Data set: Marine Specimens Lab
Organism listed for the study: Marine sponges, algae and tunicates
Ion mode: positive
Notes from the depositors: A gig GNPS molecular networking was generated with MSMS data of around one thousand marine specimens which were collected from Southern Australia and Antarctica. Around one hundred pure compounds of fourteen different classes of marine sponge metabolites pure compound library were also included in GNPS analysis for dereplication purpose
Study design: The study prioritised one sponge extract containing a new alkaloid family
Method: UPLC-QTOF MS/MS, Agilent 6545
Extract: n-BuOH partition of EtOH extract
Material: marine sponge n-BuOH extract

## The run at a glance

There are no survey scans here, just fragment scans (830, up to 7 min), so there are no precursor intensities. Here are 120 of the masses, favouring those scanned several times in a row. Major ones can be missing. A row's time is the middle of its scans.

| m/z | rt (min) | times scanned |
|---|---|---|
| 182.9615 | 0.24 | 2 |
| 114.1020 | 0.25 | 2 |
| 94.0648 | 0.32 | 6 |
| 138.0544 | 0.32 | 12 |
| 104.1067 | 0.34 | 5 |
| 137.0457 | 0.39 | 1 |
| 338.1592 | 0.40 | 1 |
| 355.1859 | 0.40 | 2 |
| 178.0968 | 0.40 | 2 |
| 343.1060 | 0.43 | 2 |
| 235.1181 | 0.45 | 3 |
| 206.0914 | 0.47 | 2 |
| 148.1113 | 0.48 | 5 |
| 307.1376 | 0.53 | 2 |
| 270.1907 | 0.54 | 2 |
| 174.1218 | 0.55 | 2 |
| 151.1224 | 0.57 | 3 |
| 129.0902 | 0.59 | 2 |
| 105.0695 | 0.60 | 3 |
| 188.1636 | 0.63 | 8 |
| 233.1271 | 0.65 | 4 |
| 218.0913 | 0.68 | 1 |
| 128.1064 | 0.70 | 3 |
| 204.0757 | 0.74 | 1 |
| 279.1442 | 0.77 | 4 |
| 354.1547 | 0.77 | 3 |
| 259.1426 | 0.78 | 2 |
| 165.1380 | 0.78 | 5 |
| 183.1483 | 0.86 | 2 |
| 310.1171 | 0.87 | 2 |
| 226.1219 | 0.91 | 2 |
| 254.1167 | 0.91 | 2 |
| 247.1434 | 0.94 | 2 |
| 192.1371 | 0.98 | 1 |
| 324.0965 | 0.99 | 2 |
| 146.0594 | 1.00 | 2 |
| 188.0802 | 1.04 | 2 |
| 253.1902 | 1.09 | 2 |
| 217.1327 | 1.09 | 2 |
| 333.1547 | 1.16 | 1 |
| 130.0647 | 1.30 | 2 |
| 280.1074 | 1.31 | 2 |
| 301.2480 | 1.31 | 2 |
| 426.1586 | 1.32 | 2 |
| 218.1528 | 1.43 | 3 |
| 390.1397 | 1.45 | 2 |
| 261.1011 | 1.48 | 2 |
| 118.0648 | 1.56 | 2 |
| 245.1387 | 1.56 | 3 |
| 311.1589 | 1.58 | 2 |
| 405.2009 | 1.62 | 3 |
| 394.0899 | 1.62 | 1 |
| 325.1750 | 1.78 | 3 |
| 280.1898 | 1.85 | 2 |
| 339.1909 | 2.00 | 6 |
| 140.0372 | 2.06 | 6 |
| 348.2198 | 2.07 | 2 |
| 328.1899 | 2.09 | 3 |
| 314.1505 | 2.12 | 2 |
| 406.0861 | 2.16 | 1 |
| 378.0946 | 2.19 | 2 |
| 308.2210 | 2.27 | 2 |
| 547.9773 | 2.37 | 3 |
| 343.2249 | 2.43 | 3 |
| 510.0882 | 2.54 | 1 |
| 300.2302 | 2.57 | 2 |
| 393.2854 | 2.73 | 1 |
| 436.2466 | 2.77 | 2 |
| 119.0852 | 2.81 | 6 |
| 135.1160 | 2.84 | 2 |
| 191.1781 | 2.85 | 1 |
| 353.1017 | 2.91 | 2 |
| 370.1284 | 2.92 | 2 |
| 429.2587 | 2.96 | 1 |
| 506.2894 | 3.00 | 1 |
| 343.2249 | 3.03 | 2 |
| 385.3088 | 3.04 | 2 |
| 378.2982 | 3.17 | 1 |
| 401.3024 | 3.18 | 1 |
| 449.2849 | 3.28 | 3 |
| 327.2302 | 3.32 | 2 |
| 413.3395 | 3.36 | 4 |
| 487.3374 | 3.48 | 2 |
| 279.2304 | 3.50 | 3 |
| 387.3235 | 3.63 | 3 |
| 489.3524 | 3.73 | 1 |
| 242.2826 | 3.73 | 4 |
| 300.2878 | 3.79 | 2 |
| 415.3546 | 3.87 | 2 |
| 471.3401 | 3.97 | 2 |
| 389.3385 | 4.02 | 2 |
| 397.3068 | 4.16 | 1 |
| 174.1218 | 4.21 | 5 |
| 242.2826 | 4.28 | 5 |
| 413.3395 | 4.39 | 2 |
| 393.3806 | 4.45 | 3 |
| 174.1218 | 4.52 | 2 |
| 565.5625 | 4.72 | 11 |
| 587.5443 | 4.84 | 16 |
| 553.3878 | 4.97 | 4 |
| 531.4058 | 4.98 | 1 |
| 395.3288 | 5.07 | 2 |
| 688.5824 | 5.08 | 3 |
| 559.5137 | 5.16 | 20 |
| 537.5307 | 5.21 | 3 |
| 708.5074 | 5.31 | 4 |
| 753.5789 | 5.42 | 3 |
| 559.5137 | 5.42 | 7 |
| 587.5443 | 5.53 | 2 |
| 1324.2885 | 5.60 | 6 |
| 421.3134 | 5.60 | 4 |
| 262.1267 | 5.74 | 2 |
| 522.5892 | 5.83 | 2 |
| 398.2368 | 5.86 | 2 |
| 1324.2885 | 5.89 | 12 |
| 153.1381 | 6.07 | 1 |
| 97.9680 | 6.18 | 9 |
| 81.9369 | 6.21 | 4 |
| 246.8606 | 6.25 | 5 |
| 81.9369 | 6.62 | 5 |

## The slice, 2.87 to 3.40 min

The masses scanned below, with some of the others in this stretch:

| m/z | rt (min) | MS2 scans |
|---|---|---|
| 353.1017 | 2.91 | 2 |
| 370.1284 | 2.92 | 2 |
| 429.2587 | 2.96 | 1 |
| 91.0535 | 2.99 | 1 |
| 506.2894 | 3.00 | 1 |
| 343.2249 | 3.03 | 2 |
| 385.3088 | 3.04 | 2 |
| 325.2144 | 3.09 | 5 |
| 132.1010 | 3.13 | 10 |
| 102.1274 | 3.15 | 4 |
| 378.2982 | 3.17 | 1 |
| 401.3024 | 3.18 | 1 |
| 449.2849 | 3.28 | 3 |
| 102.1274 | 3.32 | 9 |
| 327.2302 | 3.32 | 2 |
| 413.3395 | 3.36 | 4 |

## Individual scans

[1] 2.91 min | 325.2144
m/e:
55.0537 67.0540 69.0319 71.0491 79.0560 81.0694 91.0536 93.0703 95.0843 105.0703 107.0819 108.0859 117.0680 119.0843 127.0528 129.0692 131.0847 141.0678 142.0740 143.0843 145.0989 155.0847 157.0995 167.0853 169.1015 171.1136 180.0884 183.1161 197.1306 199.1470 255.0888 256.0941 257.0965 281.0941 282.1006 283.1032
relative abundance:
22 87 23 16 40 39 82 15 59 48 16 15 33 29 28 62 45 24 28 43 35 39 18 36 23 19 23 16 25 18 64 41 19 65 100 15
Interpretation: The ion is C22H29O2+. (p = 0.97).
Peaks: 199.1470 C15H19+; 197.1306 C15H17+; 183.1161 C14H15+; 169.1015 C13H13+; 167.0853 C13H11+; 157.0995 C12H13+; 155.0847 C12H11+; 143.0843 C11H11+; 131.0847 C10H11+; 129.0692 C10H9+; 127.0528 C10H7+; 119.0843 C9H11+; 105.0703 C8H9+; 95.0843 C7H11+; 93.0703 C7H9+; 91.0536 C7H7+; 81.0694 C6H9+; 71.0491 C4H7O+; 67.0540 C5H7+; 55.0537 C4H7+

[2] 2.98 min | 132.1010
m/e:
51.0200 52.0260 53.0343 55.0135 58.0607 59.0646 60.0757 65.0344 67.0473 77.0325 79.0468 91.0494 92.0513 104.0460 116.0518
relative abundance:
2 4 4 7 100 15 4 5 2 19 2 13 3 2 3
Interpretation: The ion is C6H14NO2+. This scan alone may not settle the call. Much of the strong signal is not assigned to this ion.

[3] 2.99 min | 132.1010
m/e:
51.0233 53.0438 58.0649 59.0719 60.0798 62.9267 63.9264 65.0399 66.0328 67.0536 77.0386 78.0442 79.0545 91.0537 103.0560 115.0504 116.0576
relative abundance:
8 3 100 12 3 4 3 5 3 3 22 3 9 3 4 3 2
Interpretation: C6H14NO2+; most likely C6H13NO2 as [M+H]+. No structure assigned. (p = 0.72).
Peaks: 79.0545 C6H7+; 65.0399 C5H5+; 58.0649 C3H8N+; 51.0233 C4H3+
Structure candidates, most likely first: Alanine betaine, CC(C(=O)[O-])[N+](C)(C)C as [M+H]+: 0.32; (2-methoxy-2-oxoethyl)-trimethylazanium, COC(=O)C[N+](C)(C)C as [M]+: 0.07; Beta-alanine betaine, C[N+](C)(C)CCC(=O)[O-] as [M+H]+: 0.04; (3-hydroxy-2-oxopropyl)-trimethylazanium, C[N+](C)(C)CC(=O)CO as [M]+: 0.04; other: 0.53

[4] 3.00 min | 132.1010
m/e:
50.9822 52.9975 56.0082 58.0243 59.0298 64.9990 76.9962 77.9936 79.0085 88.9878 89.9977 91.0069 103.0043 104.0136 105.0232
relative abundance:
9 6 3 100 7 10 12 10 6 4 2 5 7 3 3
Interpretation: Tentative composition C6H14NO2+. Much of the strong signal is not assigned to this ion.

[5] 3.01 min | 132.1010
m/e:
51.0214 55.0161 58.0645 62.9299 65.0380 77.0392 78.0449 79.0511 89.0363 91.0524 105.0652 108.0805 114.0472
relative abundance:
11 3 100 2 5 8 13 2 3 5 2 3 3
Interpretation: The ion is C6H14NO2+. This scan alone may not settle the call. (p = 0.98).
Peaks: 65.0380 C5H5+; 58.0645 C3H8N+; 51.0214 C4H3+
Structure candidates, most likely first: (3-hydroxy-2-oxopropyl)-trimethylazanium, C[N+](C)(C)CC(=O)CO as [M]+: 0.04; Alanine betaine, CC(C(=O)[O-])[N+](C)(C)C as [M]+: 0.04; (2-methoxy-2-oxoethyl)-trimethylazanium, COC(=O)C[N+](C)(C)C as [M]+: 0.03; other: 0.89

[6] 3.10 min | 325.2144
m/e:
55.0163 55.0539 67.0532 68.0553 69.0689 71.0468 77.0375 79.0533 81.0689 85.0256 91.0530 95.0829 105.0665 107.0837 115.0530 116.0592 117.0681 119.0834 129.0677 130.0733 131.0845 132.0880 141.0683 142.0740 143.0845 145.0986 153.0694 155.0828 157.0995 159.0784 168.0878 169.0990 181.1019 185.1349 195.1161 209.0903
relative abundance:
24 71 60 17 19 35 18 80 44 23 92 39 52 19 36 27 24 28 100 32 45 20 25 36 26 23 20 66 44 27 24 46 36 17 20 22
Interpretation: The ion is C22H29O2+. This scan alone may not settle the call. Much of the strong signal is not assigned to this ion.

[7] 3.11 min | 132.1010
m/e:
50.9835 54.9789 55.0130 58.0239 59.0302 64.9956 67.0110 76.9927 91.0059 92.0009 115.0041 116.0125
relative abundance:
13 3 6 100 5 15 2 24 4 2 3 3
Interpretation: Tentative composition C6H14NO2+. Much of the strong signal is not assigned to this ion.

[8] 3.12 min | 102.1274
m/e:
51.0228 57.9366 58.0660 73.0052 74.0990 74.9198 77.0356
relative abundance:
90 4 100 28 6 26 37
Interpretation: C6H16N+; most likely C6H15N as [M+H]+. No structure assigned.

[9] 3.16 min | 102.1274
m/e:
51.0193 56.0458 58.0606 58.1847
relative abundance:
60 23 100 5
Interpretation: The ion is C6H16N+. Much of the strong signal is not assigned to this ion.

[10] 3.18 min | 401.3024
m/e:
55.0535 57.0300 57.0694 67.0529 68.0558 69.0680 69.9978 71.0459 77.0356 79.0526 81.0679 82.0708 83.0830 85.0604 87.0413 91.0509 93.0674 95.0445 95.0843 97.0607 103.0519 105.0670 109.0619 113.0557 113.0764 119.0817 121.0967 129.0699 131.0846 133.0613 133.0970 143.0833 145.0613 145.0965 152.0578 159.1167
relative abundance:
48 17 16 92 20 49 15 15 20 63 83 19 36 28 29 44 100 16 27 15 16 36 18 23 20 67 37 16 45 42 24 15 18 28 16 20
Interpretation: The ion is C26H41O3+. Much of the strong signal is not assigned to this ion.

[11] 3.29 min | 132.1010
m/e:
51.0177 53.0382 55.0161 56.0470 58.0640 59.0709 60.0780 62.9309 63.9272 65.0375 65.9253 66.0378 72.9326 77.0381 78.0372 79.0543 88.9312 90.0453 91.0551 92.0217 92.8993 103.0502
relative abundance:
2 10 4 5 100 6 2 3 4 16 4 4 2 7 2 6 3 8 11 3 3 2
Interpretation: C6H14NO2+; most likely C6H13NO2 as [M+H]+. No structure assigned. This scan alone may not settle the call. (p = 0.82).
Peaks: 79.0543 C6H7+; 65.0375 C5H5+; 58.0640 C3H8N+; 53.0382 C4H5+

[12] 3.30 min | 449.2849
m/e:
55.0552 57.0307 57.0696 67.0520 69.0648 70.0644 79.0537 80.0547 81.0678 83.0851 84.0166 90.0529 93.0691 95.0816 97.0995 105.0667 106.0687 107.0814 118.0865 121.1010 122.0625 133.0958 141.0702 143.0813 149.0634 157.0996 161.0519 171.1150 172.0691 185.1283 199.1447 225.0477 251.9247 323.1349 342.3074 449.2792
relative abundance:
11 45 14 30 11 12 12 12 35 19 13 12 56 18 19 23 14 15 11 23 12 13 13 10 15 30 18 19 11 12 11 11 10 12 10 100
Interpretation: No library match. No confident formula. Low-mass fragments fit 141.0702 C11H9+, 133.0958 C5H13N2O2+, 121.1010 C9H13+, 118.0865 C5H12NO2+, 83.0851 C6H11+, 70.0644 C4H8N+, 57.0696 C4H9+, 55.0552 C4H7+. Often a marker: 70.0644 (proline immonium); isomers are possible.

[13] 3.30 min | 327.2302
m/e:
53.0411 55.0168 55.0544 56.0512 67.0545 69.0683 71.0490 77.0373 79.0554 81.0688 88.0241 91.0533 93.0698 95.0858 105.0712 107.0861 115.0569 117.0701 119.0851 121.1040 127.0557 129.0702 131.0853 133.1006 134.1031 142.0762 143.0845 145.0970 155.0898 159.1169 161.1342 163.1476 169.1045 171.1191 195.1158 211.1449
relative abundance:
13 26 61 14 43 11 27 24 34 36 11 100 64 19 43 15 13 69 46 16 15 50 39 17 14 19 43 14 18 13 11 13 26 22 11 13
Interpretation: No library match. No confident formula. Low-mass fragments fit 159.1169 C12H15+, 131.0853 C10H11+, 129.0702 C10H9+, 117.0701 C9H9+, 107.0861 C8H11+, 95.0858 C7H11+, 93.0698 C7H9+, 79.0554 C6H7+, 69.0683 C5H9+, 67.0545 C5H7+, 55.0544 C4H7+, 55.0168 C3H3O+.

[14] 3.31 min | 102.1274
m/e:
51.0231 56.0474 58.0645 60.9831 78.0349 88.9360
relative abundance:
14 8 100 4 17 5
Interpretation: C6H16N+; most likely C6H15N as [M+H]+. No structure assigned. (p = 0.98).
Peaks: 58.0645 C3H8N+
Structure candidates for C6H15N [M+H]+, most likely first: Triethylamine, CCN(CC)CC: 0.44; 1,3-Dimethylbutylamine, CC(C)CC(C)N: 0.09; Dipropylamine, CCCNCCC: 0.08; N,N-dimethylbutylamine, CCCCN(C)C: 0.06; other: 0.33

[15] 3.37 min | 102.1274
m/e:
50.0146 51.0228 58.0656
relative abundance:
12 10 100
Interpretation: Likely Triethylamine, CCN(CC)CC (C6H15N, [M+H]+). (p = 0.76). Class: Organonitrogen compounds.
Peaks: 58.0656 C3H8N+
Structure candidates for C6H15N [M+H]+, most likely first: Triethylamine, CCN(CC)CC: 0.76; other: 0.24

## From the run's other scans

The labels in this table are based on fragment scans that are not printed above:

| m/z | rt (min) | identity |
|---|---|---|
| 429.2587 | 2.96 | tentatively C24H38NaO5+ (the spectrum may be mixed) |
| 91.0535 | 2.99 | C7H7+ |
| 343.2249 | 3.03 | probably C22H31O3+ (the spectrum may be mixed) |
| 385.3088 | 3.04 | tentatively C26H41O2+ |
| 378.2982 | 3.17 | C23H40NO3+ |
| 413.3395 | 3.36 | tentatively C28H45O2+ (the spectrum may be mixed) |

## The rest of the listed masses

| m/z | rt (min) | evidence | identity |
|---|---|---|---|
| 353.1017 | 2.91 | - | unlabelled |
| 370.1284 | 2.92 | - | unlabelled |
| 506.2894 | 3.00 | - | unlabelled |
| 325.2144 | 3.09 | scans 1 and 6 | C22H29O2+ |
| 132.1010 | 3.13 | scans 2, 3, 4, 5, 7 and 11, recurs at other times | probably C6H13NO2 [M+H]+ (perhaps background, or a peak's tail) |
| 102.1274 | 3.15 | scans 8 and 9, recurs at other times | probably C6H15N [M+H]+ (perhaps background, or a peak's tail) |
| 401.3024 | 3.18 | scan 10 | probably C26H41O3+ (the spectrum may be mixed) |
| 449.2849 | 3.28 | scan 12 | unlabelled |
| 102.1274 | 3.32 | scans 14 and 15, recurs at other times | likely Triethylamine, C6H15N [M+H]+, usually a lab contaminant (perhaps background, or a peak's tail) |
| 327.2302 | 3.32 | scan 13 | unlabelled |